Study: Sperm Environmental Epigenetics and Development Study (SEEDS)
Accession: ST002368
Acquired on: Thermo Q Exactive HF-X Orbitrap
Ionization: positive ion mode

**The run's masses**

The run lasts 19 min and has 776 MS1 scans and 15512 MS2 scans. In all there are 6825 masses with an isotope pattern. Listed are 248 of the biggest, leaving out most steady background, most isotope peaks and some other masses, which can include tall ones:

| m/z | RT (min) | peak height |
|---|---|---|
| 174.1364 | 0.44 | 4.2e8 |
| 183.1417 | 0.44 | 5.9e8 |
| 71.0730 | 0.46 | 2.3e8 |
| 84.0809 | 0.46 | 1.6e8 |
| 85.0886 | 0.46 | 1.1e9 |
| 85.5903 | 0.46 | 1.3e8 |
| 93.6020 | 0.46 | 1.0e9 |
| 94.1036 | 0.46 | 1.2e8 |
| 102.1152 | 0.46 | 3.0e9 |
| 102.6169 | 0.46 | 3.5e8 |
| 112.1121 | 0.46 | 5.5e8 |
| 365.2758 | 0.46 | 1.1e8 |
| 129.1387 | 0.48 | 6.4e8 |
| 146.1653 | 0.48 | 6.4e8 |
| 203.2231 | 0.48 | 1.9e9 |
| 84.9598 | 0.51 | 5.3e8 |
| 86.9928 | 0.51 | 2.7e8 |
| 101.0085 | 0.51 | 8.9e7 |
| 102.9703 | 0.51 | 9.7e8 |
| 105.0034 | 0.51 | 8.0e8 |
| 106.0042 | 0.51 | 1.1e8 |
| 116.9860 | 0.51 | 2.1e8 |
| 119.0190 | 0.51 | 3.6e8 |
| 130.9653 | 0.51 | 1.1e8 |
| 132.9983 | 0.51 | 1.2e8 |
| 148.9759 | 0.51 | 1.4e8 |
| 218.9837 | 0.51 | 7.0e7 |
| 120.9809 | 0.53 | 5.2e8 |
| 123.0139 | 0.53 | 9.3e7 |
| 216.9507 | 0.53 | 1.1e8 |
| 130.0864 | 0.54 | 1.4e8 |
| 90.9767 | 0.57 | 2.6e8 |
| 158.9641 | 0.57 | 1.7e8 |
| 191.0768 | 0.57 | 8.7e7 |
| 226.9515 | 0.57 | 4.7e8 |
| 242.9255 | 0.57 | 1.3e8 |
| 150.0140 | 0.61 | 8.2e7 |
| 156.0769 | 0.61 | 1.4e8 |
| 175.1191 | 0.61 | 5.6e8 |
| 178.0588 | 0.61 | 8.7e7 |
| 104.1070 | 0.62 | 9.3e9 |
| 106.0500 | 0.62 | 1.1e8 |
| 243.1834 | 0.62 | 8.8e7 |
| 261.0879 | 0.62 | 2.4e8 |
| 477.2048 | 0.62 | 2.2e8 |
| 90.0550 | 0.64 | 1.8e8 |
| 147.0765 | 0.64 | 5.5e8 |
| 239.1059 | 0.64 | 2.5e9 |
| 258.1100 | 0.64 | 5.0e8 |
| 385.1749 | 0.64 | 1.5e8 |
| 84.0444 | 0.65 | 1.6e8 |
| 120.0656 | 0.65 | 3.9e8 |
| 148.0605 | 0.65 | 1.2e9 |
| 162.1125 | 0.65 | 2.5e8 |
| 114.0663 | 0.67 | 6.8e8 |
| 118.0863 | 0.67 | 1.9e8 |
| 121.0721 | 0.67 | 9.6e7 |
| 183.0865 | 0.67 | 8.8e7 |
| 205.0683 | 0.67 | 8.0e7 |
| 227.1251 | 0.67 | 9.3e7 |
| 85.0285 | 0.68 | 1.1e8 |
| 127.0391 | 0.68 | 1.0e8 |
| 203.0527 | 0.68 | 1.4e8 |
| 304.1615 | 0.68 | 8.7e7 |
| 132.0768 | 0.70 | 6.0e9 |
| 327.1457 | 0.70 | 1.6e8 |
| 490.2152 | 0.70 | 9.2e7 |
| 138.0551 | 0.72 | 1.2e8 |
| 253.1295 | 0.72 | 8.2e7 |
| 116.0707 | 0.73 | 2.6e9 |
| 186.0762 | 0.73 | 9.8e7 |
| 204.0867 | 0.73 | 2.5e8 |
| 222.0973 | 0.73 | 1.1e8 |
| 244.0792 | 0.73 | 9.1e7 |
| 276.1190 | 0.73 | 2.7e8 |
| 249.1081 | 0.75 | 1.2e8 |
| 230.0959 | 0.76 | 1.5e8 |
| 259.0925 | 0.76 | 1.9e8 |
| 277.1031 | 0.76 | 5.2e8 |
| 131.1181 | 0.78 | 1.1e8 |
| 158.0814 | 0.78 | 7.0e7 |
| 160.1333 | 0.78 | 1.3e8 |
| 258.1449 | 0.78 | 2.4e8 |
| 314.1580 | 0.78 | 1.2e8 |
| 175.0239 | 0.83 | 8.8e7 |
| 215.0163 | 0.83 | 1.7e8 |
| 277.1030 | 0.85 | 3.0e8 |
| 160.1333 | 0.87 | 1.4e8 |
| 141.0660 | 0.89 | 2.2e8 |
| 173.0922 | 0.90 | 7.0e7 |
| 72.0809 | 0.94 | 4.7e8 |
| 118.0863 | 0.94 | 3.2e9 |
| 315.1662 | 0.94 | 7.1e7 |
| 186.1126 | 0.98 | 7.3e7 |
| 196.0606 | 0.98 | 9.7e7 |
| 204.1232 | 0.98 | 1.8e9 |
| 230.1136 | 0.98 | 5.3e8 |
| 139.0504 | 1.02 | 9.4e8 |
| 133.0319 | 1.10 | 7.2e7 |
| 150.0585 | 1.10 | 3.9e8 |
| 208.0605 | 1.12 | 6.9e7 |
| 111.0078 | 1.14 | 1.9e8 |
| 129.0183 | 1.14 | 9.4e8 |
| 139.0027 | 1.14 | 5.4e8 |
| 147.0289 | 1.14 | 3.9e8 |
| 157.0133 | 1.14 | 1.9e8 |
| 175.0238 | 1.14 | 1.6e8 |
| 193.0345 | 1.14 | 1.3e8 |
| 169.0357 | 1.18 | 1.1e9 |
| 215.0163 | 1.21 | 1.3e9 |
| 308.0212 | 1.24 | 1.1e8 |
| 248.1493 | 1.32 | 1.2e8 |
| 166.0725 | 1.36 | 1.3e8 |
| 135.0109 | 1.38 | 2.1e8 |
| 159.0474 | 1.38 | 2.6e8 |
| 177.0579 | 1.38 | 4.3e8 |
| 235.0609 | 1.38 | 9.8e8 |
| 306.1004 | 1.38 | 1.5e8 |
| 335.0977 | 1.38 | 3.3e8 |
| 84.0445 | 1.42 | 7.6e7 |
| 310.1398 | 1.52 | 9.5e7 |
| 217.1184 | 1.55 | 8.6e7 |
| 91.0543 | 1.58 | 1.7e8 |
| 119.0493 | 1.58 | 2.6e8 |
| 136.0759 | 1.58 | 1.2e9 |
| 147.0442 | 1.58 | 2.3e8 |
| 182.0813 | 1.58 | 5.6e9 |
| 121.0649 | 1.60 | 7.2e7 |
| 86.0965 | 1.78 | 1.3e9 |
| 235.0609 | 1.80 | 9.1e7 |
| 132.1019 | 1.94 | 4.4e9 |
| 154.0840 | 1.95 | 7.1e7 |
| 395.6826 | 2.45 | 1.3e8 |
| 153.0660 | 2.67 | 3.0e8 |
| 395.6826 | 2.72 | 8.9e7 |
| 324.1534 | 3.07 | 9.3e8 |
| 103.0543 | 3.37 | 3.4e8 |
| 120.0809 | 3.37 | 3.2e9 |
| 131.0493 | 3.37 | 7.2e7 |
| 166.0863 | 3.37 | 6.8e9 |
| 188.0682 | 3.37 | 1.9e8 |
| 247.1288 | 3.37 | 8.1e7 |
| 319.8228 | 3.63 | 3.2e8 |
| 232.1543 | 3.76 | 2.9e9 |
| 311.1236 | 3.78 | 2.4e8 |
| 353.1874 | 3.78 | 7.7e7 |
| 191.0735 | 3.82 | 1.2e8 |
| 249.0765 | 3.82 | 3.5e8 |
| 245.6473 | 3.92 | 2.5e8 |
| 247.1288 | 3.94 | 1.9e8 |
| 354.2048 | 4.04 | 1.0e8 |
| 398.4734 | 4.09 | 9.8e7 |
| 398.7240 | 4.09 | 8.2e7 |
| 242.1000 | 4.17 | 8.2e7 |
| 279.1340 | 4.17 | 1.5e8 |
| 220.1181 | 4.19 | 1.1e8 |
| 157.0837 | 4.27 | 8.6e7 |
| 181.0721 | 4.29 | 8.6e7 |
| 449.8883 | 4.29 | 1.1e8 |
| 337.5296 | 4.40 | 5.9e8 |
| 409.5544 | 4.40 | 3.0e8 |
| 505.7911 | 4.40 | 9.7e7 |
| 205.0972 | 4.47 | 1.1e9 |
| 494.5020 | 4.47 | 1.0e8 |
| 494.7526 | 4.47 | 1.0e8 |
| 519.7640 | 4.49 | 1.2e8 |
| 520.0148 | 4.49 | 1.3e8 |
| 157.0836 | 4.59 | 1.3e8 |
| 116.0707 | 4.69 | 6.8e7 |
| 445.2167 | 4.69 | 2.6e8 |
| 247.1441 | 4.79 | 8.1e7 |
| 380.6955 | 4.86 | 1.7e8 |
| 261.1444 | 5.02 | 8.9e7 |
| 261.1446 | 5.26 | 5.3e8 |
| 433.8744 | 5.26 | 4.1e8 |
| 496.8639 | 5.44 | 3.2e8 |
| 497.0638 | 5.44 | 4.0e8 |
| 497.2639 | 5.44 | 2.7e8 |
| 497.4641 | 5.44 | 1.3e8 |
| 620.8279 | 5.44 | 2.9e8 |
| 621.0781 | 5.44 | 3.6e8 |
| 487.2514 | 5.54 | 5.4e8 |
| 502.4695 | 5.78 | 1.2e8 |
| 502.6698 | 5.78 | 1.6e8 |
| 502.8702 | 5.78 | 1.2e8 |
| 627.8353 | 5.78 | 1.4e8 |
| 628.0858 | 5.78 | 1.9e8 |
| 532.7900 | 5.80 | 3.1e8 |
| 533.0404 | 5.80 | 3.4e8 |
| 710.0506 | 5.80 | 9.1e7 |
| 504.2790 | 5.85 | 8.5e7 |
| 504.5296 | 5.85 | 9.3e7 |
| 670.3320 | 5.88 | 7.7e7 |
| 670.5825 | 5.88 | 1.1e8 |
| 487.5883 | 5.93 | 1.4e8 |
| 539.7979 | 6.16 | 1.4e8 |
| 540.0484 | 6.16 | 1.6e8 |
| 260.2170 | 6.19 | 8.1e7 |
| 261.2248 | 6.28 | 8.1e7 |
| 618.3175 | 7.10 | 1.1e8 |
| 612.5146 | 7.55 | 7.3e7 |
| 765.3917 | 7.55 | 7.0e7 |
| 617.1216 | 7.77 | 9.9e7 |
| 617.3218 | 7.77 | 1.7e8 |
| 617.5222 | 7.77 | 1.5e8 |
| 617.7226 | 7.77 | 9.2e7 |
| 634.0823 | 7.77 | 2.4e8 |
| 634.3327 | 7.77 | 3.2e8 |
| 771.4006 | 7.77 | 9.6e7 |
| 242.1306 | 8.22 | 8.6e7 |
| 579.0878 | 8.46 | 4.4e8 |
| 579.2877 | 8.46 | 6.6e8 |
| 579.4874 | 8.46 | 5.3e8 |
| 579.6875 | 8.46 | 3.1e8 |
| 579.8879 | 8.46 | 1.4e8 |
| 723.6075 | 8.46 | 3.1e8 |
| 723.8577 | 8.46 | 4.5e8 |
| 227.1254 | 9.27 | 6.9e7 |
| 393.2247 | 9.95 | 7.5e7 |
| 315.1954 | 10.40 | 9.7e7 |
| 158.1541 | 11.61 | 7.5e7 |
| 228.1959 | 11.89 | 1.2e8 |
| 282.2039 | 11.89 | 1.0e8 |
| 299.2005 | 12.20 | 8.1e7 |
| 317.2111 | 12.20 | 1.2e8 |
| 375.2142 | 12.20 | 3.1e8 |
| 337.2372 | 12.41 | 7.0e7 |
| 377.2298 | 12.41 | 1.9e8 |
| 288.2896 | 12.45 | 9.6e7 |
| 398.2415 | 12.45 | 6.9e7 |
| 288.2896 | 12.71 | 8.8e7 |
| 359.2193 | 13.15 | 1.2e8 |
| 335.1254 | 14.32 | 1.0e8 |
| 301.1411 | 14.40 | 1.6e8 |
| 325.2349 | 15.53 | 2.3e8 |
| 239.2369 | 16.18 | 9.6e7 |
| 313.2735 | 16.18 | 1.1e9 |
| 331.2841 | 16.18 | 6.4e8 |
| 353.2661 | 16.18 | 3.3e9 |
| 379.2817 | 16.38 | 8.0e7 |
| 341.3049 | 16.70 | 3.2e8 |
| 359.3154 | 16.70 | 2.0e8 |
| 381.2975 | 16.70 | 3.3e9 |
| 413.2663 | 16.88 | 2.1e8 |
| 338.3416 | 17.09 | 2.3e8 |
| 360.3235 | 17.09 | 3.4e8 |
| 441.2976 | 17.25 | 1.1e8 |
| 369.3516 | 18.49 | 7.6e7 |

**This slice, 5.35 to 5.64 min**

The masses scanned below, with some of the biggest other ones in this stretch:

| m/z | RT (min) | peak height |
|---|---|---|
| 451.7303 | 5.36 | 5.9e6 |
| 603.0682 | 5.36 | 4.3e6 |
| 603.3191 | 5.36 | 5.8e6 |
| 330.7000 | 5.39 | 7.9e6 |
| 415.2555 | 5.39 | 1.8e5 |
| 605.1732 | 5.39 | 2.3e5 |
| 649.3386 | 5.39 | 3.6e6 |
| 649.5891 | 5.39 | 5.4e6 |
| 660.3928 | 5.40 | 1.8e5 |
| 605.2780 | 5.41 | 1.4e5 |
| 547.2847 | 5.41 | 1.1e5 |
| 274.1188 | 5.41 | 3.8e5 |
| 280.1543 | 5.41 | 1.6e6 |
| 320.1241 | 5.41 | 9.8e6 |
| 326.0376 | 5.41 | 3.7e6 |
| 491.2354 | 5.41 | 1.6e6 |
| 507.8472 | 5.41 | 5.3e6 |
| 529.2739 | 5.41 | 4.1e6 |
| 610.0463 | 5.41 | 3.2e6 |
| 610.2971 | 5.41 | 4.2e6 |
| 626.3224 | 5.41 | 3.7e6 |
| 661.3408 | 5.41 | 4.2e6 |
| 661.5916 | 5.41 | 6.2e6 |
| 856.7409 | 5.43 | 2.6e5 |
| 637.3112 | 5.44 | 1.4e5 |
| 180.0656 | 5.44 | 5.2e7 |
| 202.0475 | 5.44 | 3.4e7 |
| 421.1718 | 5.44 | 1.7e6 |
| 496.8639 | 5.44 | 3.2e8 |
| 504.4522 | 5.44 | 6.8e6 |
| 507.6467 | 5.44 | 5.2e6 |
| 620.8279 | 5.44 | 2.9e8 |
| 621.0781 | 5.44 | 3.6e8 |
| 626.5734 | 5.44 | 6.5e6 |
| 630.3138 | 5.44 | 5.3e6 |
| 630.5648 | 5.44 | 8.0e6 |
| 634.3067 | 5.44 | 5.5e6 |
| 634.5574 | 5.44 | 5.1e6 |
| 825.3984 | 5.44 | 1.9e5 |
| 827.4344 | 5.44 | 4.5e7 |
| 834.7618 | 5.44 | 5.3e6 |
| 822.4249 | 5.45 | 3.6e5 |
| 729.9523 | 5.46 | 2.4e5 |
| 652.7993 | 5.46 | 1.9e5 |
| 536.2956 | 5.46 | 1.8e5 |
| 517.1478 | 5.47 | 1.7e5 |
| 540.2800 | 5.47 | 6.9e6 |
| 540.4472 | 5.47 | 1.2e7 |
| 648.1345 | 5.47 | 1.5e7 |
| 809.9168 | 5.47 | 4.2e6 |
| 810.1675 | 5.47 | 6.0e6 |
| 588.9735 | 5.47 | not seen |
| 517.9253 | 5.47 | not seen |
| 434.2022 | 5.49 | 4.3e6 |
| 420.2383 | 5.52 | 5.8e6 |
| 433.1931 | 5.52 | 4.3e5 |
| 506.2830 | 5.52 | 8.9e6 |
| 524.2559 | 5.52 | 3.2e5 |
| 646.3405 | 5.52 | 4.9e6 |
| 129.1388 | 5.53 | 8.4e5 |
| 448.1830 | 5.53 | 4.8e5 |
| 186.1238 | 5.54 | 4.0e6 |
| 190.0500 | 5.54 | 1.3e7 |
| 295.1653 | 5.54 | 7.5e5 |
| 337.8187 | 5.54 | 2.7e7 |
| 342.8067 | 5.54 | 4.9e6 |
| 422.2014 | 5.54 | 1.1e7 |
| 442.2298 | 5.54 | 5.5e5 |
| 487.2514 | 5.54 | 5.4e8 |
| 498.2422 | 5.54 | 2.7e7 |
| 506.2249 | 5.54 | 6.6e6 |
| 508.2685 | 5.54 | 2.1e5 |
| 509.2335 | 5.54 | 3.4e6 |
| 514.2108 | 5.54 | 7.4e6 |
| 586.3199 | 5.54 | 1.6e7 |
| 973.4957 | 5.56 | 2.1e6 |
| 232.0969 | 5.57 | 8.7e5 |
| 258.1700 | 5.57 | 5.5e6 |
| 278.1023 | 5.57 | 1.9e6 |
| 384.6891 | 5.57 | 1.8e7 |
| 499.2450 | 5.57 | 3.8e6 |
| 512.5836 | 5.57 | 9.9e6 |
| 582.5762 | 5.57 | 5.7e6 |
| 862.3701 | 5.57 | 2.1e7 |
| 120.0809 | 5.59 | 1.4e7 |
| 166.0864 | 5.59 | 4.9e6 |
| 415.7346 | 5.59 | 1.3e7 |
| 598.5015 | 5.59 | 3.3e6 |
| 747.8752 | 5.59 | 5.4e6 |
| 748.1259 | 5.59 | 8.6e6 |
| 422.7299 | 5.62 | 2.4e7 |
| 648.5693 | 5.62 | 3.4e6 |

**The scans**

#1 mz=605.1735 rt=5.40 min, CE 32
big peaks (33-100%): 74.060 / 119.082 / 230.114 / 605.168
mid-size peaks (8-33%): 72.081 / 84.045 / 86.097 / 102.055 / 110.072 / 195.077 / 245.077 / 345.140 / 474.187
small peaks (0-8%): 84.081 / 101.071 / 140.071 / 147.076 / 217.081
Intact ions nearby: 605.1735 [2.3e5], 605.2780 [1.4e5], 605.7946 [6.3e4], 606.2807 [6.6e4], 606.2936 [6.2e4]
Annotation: Low-mass fragments fit 147.076 C5H11N2O3+, 140.071 C7H10NO2+, 119.082 C4H11N2O2+, 110.072 C5H8N3+, 102.055 C4H8NO2+, 101.071 C4H9N2O+, 86.097 C5H12N+, 84.081 C5H10N+, 84.045 C4H6NO+, 74.060 C3H8NO+, 72.081 C4H10N+. Possible markers: 110.072 (histidine immonium), 86.097 (leucine or isoleucine immonium), 84.081 (lysine or pipecolate immonium). Ranked ion formulas (unconfirmed): C26H29N4O13+, score 0.09. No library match. The spectrum may be mixed.

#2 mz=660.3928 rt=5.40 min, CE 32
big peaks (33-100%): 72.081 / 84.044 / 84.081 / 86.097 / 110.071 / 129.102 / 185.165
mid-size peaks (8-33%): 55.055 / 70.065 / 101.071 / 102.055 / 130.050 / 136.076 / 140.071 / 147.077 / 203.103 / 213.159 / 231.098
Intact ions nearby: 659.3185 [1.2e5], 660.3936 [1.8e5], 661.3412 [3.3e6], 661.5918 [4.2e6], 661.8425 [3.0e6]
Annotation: Ion C29H54N7O10+, likely [M+H]+ of C29H53N7O10; structure open. Confidence 0.97.
Assigned peaks: 55.055 = C4H7+ | 70.065 = C4H8N+ | 72.081 = C4H10N+ | 84.044 = C4H6NO+ | 84.081 = C5H10N+ | 86.097 = C5H12N+ | 101.071 = C4H9N2O+ | 102.055 = C4H8NO2+ | 110.071 = C5H8N3+ | 129.102 = C6H13N2O+ | 130.050 = C5H8NO3+ | 136.076 = C8H10NO+ | 140.071 = C7H10NO2+ | 147.077 = C5H11N2O3+ | 185.165 = C10H21N2O+ | 203.103 = C8H15N2O4+

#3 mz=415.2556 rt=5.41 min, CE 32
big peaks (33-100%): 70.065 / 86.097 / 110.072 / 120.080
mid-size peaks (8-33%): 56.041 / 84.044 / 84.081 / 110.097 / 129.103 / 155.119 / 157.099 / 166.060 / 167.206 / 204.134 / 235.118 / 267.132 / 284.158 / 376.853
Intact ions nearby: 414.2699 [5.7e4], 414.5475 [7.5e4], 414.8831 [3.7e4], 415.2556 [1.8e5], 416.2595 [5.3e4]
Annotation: Low-mass fragments fit 155.119 C8H15N2O+, 110.072 C5H8N3+, 86.097 C5H12N+, 84.081 C5H10N+, 84.044 C4H6NO+, 70.065 C4H8N+. Possible markers: 110.072 (histidine immonium), 86.097 (leucine or isoleucine immonium), 84.081 (lysine or pipecolate immonium). Formula: undetermined. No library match.

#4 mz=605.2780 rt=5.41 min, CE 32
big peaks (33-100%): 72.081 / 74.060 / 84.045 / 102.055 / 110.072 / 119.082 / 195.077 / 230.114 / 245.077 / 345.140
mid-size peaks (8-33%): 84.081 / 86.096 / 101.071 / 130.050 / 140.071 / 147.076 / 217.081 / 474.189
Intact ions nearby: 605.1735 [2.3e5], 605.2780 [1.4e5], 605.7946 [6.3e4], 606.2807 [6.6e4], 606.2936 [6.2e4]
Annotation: Ion C24H41N6O12+, likely [M+H]+ of C24H40N6O12; structure open. Confidence 0.98.
Assigned peaks: 72.081 = C4H10N+ | 74.060 = C3H8NO+ | 84.045 = C4H6NO+ | 84.081 = C5H10N+ | 86.096 = C5H12N+ | 101.071 = C4H9N2O+ | 102.055 = C4H8NO2+ | 110.072 = C5H8N3+ | 119.082 = C4H11N2O2+ | 130.050 = C5H8NO3+ | 140.071 = C7H10NO2+ | 147.076 = C5H11N2O3+ | 195.077 = C9H11N2O3+ | 217.081 = C6H11N5O4+• | 230.114 = C9H16N3O4+ | 245.077 = C9H13N2O6+ | 474.189 = C23H28N3O8+

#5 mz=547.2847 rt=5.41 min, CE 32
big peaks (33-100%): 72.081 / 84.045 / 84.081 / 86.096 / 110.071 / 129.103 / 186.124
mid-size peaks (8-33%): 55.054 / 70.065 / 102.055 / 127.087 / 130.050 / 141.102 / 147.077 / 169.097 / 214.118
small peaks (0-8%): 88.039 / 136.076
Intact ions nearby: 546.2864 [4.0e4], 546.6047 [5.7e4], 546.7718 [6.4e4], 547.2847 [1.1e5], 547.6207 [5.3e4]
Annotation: Low-mass fragments fit 169.097 C8H13N2O2+, 147.077 C5H11N2O3+, 141.102 C7H13N2O+, 136.076 C8H10NO+, 130.050 C5H8NO3+, 127.087 C6H11N2O+, 110.071 C5H8N3+, 102.055 C4H8NO2+, 88.039 C3H6NO2+, 86.096 C5H12N+, 84.081 C5H10N+, 84.045 C4H6NO+, 72.081 C4H10N+, 70.065 C4H8N+, 55.054 C4H7+. Possible markers: 110.071 (histidine immonium), 86.096 (leucine or isoleucine immonium), 84.081 (lysine or pipecolate immonium). Formula: undetermined. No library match. The spectrum may be mixed.

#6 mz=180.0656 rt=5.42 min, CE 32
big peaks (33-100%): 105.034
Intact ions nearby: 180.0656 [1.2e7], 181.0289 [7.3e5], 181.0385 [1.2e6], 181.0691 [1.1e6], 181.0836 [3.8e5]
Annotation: The ion is C9H10NO3+. Confidence 0.99.
Assigned peaks: 105.034 = C7H5O+

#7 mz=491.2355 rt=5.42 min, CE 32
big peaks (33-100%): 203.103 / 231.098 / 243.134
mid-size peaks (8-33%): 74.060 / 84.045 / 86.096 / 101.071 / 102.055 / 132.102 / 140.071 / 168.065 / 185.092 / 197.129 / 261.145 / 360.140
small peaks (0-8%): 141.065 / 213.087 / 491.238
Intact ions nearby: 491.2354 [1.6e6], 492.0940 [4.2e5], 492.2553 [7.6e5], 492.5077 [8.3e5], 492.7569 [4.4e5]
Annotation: Ion C20H35N4O10+, likely [M+H]+ of C20H34N4O10; structure open. Confidence 0.99.
Candidates for C20H34N4O10 [M+H]+, with the chance of each: CC(C)CC(NC(=O)C(CCC(=O)O)NC(=O)C(CCC(=O)O)NC(=O)C(N)C(C)O)C(=O)O (in silico) 0.09 | CCC(C)C(NC(=O)C(CCC(=O)O)NC(=O)C(CCC(=O)O)NC(=O)C(N)C(C)O)C(=O)O (in silico) 0.03 | something else 0.88
Assigned peaks: 74.060 = C3H8NO+ | 84.045 = C4H6NO+ | 86.096 = C5H12N+ | 101.071 = C4H9N2O+ | 102.055 = C4H8NO2+ | 132.102 = C6H14NO2+ | 140.071 = C7H10NO2+ | 141.065 = C6H9N2O2+ | 168.065 = C8H10NO3+ | 185.092 = C8H13N2O3+ | 197.129 = C10H17N2O2+ | 203.103 = C8H15N2O4+ | 213.087 = C9H13N2O4+ | 231.098 = C9H15N2O5+ | 243.134 = C11H19N2O4+ | 261.145 = C11H21N2O5+ | 360.140 = C14H22N3O8+ | 491.238 = precursor

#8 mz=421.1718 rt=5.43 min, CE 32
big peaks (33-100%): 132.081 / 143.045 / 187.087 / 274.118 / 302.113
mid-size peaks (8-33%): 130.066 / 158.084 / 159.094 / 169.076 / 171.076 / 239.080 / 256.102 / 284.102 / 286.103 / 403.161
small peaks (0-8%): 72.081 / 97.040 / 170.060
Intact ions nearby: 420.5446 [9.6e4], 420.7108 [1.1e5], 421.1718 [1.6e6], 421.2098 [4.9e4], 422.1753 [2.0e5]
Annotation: The ion is C19H25N4O7+. Confidence 1.00.
Assigned peaks: 72.081 = C4H10N+ | 97.040 = C4H5N2O+ | 130.066 = C9H8N+ | 132.081 = C9H10N+ | 143.045 = C5H7N2O3+ | 158.084 = C10H10N2+• | 169.076 = C11H9N2+ | 170.060 = C11H8NO+ | 171.076 = C7H11N2O3+ | 187.087 = C11H11N2O+ | 284.102 = C15H14N3O3+ | 286.103 = C11H16N3O6+ | 302.113 = C15H16N3O4+ | 403.161 = C19H23N4O6+

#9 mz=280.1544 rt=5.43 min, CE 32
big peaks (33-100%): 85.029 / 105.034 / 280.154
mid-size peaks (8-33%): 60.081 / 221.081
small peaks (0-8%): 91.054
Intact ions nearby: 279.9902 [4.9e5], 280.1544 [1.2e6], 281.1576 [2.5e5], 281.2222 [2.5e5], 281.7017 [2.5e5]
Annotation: The ion is C15H22NO4+. Confidence 1.00.
Assigned peaks: 60.081 = C3H10N+ | 85.029 = C4H5O2+ | 91.054 = C7H7+ | 105.034 = C7H5O+ | 221.081 = C12H13O4+ | 280.154 = precursor

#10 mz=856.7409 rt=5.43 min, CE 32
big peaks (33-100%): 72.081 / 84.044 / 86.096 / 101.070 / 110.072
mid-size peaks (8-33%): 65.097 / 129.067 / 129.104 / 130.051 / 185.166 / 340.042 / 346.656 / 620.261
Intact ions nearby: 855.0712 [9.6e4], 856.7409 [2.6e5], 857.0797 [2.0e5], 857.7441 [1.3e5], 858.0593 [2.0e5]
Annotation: Low-mass fragments fit 110.072 C5H8N3+, 86.096 C5H12N+, 84.044 C4H6NO+, 72.081 C4H10N+. Possible markers: 110.072 (histidine immonium), 86.096 (leucine or isoleucine immonium), 84.044 (glutamate or glutamine fragment). Formula: undetermined. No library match.

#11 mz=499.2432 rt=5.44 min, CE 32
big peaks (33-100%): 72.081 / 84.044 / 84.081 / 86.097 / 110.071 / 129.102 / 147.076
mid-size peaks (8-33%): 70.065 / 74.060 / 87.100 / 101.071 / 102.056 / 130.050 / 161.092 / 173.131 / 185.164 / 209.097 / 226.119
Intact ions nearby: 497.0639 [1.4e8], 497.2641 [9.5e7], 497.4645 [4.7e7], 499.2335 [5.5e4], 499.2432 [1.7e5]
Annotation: Low-mass fragments fit 161.092 C6H13N2O3+, 147.076 C5H11N2O3+, 130.050 C5H8NO3+, 129.102 C6H13N2O+, 110.071 C5H8N3+, 102.056 C4H8NO2+, 101.071 C4H9N2O+, 86.097 C5H12N+, 84.081 C5H10N+, 84.044 C4H6NO+, 74.060 C3H8NO+, 72.081 C4H10N+, 70.065 C4H8N+. Possible markers: 110.071 (histidine immonium), 86.097 (leucine or isoleucine immonium), 84.081 (lysine or pipecolate immonium). Formula: undetermined. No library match. The spectrum may be mixed.

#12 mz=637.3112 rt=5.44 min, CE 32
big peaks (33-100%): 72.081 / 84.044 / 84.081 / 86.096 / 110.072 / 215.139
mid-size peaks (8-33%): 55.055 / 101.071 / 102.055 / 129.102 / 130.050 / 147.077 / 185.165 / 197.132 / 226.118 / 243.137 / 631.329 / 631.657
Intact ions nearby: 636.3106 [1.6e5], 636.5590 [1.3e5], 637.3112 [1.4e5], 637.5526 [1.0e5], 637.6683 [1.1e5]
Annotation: Low-mass fragments fit 147.077 C5H11N2O3+, 130.050 C5H8NO3+, 129.102 C6H13N2O+, 110.072 C5H8N3+, 102.055 C4H8NO2+, 101.071 C4H9N2O+, 86.096 C5H12N+, 84.081 C5H10N+, 84.044 C4H6NO+, 72.081 C4H10N+, 55.055 C4H7+. Possible markers: 110.072 (histidine immonium), 86.096 (leucine or isoleucine immonium), 84.081 (lysine or pipecolate immonium). Formula: undetermined. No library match. The spectrum may be mixed.

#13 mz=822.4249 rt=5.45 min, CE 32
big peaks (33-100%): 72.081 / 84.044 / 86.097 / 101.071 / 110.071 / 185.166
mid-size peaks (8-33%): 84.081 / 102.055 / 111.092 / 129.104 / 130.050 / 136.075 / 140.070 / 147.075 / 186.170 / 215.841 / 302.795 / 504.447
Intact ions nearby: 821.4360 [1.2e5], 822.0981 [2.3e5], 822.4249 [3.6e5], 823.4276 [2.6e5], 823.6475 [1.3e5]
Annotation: Low-mass fragments fit 140.070 C7H10NO2+, 130.050 C5H8NO3+, 111.092 C6H11N2+, 110.071 C5H8N3+, 102.055 C4H8NO2+, 101.071 C4H9N2O+, 86.097 C5H12N+, 84.081 C5H10N+, 84.044 C4H6NO+, 72.081 C4H10N+. Possible markers: 110.071 (histidine immonium), 86.097 (leucine or isoleucine immonium), 84.081 (lysine or pipecolate immonium). Formula: undetermined. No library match.

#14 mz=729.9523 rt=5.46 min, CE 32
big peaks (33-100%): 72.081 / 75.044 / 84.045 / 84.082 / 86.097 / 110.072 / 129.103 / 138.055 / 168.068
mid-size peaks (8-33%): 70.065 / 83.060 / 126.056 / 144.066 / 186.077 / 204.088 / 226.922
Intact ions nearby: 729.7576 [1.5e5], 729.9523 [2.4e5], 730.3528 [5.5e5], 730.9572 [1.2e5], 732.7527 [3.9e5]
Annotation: Low-mass fragments fit 144.066 C6H10NO3+, 138.055 C7H8NO2+, 110.072 C5H8N3+, 86.097 C5H12N+, 84.045 C4H6NO+, 75.044 C3H7O2+, 72.081 C4H10N+, 70.065 C4H8N+. Possible markers: 110.072 (histidine immonium), 86.097 (leucine or isoleucine immonium), 84.045 (glutamate or glutamine fragment). Formula: undetermined. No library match. The spectrum may be mixed.

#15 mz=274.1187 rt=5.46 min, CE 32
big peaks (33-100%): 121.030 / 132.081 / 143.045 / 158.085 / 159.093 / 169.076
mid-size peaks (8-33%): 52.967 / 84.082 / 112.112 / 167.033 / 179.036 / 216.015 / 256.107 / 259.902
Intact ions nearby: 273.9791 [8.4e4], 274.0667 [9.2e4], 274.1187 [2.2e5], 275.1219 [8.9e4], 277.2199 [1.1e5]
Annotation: Precursor loses H2O to 256.107. Low-mass fragments fit 143.045 C5H7N2O3+, 132.081 C9H10N+, 112.112 C7H14N+. Formula: undetermined. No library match.

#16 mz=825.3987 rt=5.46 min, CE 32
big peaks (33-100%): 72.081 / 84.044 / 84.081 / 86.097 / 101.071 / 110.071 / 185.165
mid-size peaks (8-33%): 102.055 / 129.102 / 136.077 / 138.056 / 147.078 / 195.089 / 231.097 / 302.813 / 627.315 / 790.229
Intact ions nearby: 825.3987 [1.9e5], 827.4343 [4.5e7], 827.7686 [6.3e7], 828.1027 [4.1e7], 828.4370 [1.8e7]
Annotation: Low-mass fragments fit 129.102 C6H13N2O+, 110.071 C5H8N3+, 102.055 C4H8NO2+, 101.071 C4H9N2O+, 86.097 C5H12N+, 84.081 C5H10N+, 84.044 C4H6NO+, 72.081 C4H10N+. Possible markers: 110.071 (histidine immonium), 86.097 (leucine or isoleucine immonium), 84.081 (lysine or pipecolate immonium). Formula: undetermined. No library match.

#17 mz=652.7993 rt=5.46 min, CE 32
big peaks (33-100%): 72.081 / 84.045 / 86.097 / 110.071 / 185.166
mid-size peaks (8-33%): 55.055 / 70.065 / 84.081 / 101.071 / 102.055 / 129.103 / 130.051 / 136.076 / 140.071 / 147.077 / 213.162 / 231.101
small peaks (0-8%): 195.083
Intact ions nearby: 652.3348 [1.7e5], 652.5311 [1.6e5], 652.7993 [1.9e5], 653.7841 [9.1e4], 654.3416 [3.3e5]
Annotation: Low-mass fragments fit 147.077 C5H11N2O3+, 136.076 C8H10NO+, 110.071 C5H8N3+, 102.055 C4H8NO2+, 101.071 C4H9N2O+, 86.097 C5H12N+, 84.081 C5H10N+, 84.045 C4H6NO+, 72.081 C4H10N+, 70.065 C4H8N+, 55.055 C4H7+. Possible markers: 136.076 (tyrosine immonium), 110.071 (histidine immonium), 86.097 (leucine or isoleucine immonium). Formula: undetermined. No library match. The spectrum may be mixed.

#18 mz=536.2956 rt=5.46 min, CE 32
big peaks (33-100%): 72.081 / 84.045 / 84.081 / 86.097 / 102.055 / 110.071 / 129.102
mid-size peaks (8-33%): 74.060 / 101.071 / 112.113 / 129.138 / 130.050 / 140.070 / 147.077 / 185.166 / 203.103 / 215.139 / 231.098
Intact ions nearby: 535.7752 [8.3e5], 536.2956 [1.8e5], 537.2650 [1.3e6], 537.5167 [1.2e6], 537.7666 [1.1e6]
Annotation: Low-mass fragments fit 147.077 C5H11N2O3+, 140.070 C7H10NO2+, 130.050 C5H8NO3+, 129.102 C6H13N2O+, 110.071 C5H8N3+, 102.055 C4H8NO2+, 101.071 C4H9N2O+, 86.097 C5H12N+, 84.081 C5H10N+, 84.045 C4H6NO+, 74.060 C3H8NO+, 72.081 C4H10N+. Possible markers: 110.071 (histidine immonium), 86.097 (leucine or isoleucine immonium), 84.081 (lysine or pipecolate immonium). Formula: undetermined. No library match. The spectrum may be mixed.

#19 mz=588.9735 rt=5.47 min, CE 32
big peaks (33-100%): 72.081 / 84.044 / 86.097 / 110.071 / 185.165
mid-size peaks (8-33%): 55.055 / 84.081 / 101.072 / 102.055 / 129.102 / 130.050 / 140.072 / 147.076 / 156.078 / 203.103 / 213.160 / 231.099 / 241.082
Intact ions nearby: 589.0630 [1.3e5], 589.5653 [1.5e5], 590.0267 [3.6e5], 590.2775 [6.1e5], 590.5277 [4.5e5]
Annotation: Low-mass fragments fit 147.076 C5H11N2O3+, 130.050 C5H8NO3+, 129.102 C6H13N2O+, 110.071 C5H8N3+, 102.055 C4H8NO2+, 101.072 C4H9N2O+, 86.097 C5H12N+, 84.081 C5H10N+, 84.044 C4H6NO+, 72.081 C4H10N+, 55.055 C4H7+. Possible markers: 110.071 (histidine immonium), 86.097 (leucine or isoleucine immonium), 84.081 (lysine or pipecolate immonium). Formula: undetermined. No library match.

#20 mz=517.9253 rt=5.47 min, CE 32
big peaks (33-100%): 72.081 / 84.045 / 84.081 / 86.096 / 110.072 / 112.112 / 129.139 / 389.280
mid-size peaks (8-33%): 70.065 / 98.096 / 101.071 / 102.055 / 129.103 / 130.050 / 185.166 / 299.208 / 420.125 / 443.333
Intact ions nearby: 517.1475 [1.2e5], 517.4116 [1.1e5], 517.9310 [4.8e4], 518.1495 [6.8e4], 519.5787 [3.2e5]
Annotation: Low-mass fragments fit 130.050 C5H8NO3+, 129.139 C7H17N2+, 129.103 C6H13N2O+, 112.112 C7H14N+, 102.055 C4H8NO2+, 101.071 C4H9N2O+, 98.096 C6H12N+, 86.096 C5H12N+, 84.081 C5H10N+, 84.045 C4H6NO+, 72.081 C4H10N+, 70.065 C4H8N+. Possible markers: 86.096 (leucine or isoleucine immonium), 84.081 (lysine or pipecolate immonium), 84.045 (glutamate or glutamine fragment). Formula: undetermined. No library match.

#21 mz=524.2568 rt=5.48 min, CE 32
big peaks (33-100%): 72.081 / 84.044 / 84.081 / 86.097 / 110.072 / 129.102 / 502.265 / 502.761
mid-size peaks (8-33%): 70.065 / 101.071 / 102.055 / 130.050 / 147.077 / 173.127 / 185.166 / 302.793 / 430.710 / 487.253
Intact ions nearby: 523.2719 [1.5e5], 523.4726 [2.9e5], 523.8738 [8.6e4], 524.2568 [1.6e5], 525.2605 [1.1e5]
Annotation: Low-mass fragments fit 130.050 C5H8NO3+, 110.072 C5H8N3+, 102.055 C4H8NO2+, 101.071 C4H9N2O+, 86.097 C5H12N+, 84.081 C5H10N+, 84.044 C4H6NO+, 72.081 C4H10N+, 70.065 C4H8N+. Possible markers: 110.072 (histidine immonium), 86.097 (leucine or isoleucine immonium), 84.081 (lysine or pipecolate immonium). Formula: undetermined. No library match. The spectrum may be mixed.

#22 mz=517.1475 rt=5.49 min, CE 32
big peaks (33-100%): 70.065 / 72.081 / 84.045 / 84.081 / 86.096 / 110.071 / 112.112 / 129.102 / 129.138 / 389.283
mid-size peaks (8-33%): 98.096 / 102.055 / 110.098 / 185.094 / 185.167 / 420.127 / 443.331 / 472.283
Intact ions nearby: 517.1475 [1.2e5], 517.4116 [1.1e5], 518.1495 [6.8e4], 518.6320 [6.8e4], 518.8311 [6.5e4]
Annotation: Low-mass fragments fit 129.102 C6H13N2O+, 112.112 C7H14N+, 110.071 C5H8N3+, 102.055 C4H8NO2+, 98.096 C6H12N+, 86.096 C5H12N+, 84.081 C5H10N+, 84.045 C4H6NO+, 72.081 C4H10N+, 70.065 C4H8N+. Possible markers: 110.071 (histidine immonium), 86.096 (leucine or isoleucine immonium), 84.081 (lysine or pipecolate immonium). Formula: undetermined. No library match. The spectrum may be mixed.

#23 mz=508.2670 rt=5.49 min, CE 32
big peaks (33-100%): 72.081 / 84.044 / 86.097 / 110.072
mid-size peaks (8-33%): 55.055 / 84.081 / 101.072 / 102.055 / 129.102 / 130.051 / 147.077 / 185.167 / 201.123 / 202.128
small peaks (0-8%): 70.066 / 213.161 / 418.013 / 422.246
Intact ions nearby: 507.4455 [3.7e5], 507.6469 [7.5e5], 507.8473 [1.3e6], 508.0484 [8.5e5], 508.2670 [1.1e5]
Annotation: Low-mass fragments fit 129.102 C6H13N2O+, 110.072 C5H8N3+, 102.055 C4H8NO2+, 101.072 C4H9N2O+, 86.097 C5H12N+, 84.081 C5H10N+, 84.044 C4H6NO+, 72.081 C4H10N+, 70.066 C4H8N+, 55.055 C4H7+. Possible markers: 110.072 (histidine immonium), 86.097 (leucine or isoleucine immonium), 84.081 (lysine or pipecolate immonium). Formula: undetermined. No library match. The spectrum may be mixed.

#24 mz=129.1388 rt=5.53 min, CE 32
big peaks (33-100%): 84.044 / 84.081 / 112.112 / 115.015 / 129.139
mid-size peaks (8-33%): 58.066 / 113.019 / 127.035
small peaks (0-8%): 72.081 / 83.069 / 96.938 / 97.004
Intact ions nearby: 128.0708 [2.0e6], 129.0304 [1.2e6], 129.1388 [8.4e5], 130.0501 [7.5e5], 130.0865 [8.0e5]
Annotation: The ion is C7H17N2+. Possibly formed in the source. The spectrum may be mixed.

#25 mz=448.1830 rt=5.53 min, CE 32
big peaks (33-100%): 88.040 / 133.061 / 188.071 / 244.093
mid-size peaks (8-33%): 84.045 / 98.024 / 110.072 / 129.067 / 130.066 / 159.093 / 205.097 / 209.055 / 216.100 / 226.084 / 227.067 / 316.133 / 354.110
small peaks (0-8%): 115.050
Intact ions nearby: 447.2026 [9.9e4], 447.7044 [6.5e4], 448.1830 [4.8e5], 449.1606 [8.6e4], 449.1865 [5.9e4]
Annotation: Tentatively NC(=O)CCC(NC(=O)C(N)CC(=O)O)C(=O)NC(Cc1c[nH]c2ccccc12)C(=O)O or a related isomer (C20H25N5O7, [M+H]+). Confidence 0.58.
Assigned peaks: 84.045 = C4H6NO+ | 88.040 = C3H6NO2+ | 98.024 = C4H4NO2+ | 110.072 = C5H8N3+ | 115.050 = C4H7N2O2+ | 129.067 = C5H9N2O2+ | 130.066 = C9H8N+ | 133.061 = C4H9N2O3+ | 159.093 = C10H11N2+ | 188.071 = C11H10NO2+ | 205.097 = C11H13N2O2+ | 209.055 = C9H9N2O4+ | 226.084 = C11H14O5+• | 227.067 = C9H11N2O5+ | 244.093 = C9H14N3O5+

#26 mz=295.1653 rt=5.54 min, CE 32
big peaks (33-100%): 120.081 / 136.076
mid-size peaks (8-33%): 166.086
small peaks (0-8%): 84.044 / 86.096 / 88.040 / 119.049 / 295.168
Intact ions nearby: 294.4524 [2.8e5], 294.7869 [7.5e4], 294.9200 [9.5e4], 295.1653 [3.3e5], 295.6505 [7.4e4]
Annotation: Level 3: C15H22N2O4 | [M+H]+ | H-Tyr-Leu-OH or isomer | CC(C)CC(NC(=O)C(N)Cc1ccc(O)cc1)C(=O)O.
Assigned peaks: 84.044 = C4H6NO+ | 86.096 = C5H12N+ | 119.049 = C8H7O+ | 120.081 = C8H10N+ | 136.076 = C8H10NO+ | 166.086 = C9H12NO2+ | 295.168 = precursor

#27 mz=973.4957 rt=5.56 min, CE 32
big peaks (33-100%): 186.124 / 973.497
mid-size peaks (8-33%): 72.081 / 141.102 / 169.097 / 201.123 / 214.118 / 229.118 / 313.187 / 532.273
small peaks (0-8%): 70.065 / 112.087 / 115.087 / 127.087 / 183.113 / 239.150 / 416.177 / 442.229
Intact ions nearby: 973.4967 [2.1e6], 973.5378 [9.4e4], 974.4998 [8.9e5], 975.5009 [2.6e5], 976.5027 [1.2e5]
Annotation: Ion C40H69N12O16+, likely [M+H]+ of C40H68N12O16; structure open. Confidence 0.93. Class: Polypeptides.
Assigned peaks: 70.065 = C4H8N+ | 72.081 = C4H10N+ | 112.087 = C5H10N3+ | 115.087 = C5H11N2O+ | 127.087 = C6H11N2O+ | 141.102 = C7H13N2O+ | 169.097 = C8H13N2O2+ | 183.113 = C9H15N2O2+ | 186.124 = C8H16N3O2+ | 201.123 = C9H17N2O3+ | 214.118 = C9H16N3O3+ | 229.118 = C10H17N2O4+ | 239.150 = C11H19N4O2+ | 313.187 = C14H25N4O4+ | 973.497 = precursor

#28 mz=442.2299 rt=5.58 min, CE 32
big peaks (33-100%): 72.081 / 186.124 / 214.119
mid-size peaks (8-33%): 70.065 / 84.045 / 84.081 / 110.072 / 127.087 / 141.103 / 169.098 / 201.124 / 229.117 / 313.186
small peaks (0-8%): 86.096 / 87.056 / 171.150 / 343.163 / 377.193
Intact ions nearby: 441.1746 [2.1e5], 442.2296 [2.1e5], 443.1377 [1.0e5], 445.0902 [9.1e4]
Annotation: Ion formula probably C19H32N5O7+. Confidence 0.78.
Assigned peaks: 70.065 = C4H8N+ | 72.081 = C4H10N+ | 84.045 = C4H6NO+ | 84.081 = C5H10N+ | 86.096 = C5H12N+ | 87.056 = C3H7N2O+ | 110.072 = C5H8N3+ | 127.087 = C6H11N2O+ | 141.103 = C7H13N2O+ | 169.098 = C8H13N2O2+ | 171.150 = C9H19N2O+ | 186.124 = C8H16N3O2+ | 201.124 = C9H17N2O3+ | 214.119 = C9H16N3O3+ | 229.117 = C8H15N5O3+•

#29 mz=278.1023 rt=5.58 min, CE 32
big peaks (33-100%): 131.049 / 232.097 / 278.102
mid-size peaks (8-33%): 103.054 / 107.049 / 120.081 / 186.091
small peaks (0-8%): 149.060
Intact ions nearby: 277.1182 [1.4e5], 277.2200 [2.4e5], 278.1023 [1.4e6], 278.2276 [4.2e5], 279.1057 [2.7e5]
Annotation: Ion C14H16NO5+, likely [M+H]+ of C14H15NO5; structure open. Confidence 0.86. Class: Carboxylic acids and derivatives.
Candidates, with the chance of each: O=C(O)C1CCC(=O)N1C(Cc1ccccc1)C(=O)O as [M+H]+ (in silico) 0.17 | 2-[[(1R)-1-carboxy-2-phenylethyl]amino]pentanedioic acid, O=C(O)CCC(NC(Cc1ccccc1)C(=O)O)C(=O)O as [M+H-H2O]+ 0.07 | O=C(O)C1CC(=O)N(C(Cc2ccccc2)C(=O)O)C1 as [M+H]+ 0.05 | CC(=CC(=O)O)C(=O)NC(Cc1ccccc1)C(=O)O as [M+H]+ 0.04 | something else 0.67
Assigned peaks: 103.054 = C8H7+ | 107.049 = C7H7O+ | 120.081 = C8H10N+ | 131.049 = C9H7O+ | 149.060 = C9H9O2+ | 186.091 = C12H12NO+ | 232.097 = C13H14NO3+ | 278.102 = precursor

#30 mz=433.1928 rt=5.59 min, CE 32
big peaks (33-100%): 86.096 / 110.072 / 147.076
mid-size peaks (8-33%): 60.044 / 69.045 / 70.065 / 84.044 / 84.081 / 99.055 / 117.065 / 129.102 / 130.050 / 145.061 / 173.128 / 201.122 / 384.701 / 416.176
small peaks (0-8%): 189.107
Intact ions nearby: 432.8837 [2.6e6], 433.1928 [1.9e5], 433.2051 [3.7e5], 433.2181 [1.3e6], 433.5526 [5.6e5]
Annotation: Low-mass fragments fit 173.128 C8H17N2O2+, 147.076 C5H11N2O3+, 145.061 C5H9N2O3+, 130.050 C5H8NO3+, 129.102 C6H13N2O+, 110.072 C5H8N3+, 99.055 C4H7N2O+, 86.096 C5H12N+, 84.081 C5H10N+, 84.044 C4H6NO+, 70.065 C4H8N+, 69.045 C3H5N2+, 60.044 C2H6NO+. Possible markers: 110.072 (histidine immonium), 86.096 (leucine or isoleucine immonium), 84.081 (lysine or pipecolate immonium). Ranked ion formulas (unconfirmed): C17H29N4O9+, score 0.28. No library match. The spectrum may be mixed.

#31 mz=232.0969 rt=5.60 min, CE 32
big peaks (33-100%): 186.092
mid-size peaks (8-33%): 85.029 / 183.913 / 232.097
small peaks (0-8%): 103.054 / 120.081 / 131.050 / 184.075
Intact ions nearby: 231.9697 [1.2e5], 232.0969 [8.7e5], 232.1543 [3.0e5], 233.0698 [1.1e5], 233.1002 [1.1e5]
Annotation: The ion is C13H14NO3+. Confidence 0.99. Class: Carboxylic acids and derivatives.
Assigned peaks: 85.029 = C4H5O2+ | 103.054 = C8H7+ | 120.081 = C8H10N+ | 131.050 = C9H7O+ | 184.075 = C12H10NO+ | 186.092 = C12H12NO+ | 232.097 = precursor

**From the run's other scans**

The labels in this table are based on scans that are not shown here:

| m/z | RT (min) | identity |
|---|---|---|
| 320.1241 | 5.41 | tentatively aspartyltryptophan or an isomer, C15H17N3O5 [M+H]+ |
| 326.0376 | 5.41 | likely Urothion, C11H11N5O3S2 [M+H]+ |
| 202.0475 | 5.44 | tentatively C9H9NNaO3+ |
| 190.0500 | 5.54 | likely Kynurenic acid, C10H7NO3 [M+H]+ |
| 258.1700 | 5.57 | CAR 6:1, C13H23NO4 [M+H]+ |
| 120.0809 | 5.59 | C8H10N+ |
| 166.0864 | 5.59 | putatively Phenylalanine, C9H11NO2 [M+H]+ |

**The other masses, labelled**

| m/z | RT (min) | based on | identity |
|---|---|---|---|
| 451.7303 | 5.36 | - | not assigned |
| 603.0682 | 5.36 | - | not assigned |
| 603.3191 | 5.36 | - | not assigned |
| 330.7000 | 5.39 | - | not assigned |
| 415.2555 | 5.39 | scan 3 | not assigned |
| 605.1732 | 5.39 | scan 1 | not assigned |
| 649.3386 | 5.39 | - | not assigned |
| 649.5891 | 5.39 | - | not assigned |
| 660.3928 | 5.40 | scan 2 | probably C29H53N7O10 [M+H]+ |
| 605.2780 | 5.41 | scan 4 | probably C24H40N6O12 [M+H]+ |
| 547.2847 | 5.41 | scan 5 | not assigned |
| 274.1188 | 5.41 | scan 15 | not assigned |
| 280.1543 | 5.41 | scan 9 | C15H22NO4+ |
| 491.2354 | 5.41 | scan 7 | probably C20H34N4O10 [M+H]+ |
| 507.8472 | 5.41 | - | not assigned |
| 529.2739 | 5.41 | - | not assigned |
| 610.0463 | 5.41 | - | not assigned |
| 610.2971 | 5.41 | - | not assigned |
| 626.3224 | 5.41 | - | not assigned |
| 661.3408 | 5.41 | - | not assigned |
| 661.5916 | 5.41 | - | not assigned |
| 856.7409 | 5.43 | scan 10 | not assigned |
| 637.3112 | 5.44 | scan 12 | not assigned |
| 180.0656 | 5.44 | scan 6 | C9H10NO3+ |
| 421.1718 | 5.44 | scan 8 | C19H25N4O7+ |
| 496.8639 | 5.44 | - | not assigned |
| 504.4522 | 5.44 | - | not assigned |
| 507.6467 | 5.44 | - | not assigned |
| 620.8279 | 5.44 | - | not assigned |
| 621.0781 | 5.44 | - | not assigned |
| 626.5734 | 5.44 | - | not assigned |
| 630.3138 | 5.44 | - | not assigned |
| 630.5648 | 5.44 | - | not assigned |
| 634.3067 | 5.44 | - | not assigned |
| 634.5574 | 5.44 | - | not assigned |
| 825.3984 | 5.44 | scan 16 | not assigned |
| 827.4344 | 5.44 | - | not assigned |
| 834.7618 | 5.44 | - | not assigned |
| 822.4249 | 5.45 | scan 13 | not assigned |
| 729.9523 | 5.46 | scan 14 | not assigned |
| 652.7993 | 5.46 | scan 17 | not assigned |
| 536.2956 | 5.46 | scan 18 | not assigned |
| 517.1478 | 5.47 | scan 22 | not assigned |
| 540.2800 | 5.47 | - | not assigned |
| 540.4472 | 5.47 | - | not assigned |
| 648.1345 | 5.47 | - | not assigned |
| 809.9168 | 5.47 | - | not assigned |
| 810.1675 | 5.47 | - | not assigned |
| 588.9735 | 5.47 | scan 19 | not assigned |
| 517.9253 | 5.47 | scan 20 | not assigned |
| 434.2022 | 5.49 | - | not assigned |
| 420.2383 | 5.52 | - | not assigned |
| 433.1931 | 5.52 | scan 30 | not assigned |
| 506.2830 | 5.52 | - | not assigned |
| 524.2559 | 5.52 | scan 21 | not assigned |
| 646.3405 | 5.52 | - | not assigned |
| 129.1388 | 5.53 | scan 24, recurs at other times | probably C7H17N2+ (the spectrum may be mixed) (perhaps background, or a peak's tail) |
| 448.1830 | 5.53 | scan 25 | tentatively NC(=O)CCC(NC(=O)C(N)CC(=O)O)C(=O)NC(Cc1c[nH]c2ccccc12)C(=O)O or an isomer, C20H25N5O7 [M+H]+ |
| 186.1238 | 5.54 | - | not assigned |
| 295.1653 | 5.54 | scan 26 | tentatively H-Tyr-Leu-OH or an isomer, C15H22N2O4 [M+H]+ |
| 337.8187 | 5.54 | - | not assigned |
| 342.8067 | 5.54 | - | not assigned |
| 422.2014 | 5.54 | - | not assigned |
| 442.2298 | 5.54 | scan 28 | tentatively C19H32N5O7+ |
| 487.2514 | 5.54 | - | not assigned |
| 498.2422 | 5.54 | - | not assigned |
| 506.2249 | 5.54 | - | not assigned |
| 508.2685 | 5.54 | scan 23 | not assigned |
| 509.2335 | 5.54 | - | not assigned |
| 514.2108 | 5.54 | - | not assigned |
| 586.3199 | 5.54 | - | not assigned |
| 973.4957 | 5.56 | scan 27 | probably C40H68N12O16 [M+H]+ |
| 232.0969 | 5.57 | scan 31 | C13H14NO3+ |
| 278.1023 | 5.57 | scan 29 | probably C14H15NO5 [M+H]+ |
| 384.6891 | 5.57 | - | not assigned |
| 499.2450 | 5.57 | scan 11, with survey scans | probably an isotope peak of 498.2422 |
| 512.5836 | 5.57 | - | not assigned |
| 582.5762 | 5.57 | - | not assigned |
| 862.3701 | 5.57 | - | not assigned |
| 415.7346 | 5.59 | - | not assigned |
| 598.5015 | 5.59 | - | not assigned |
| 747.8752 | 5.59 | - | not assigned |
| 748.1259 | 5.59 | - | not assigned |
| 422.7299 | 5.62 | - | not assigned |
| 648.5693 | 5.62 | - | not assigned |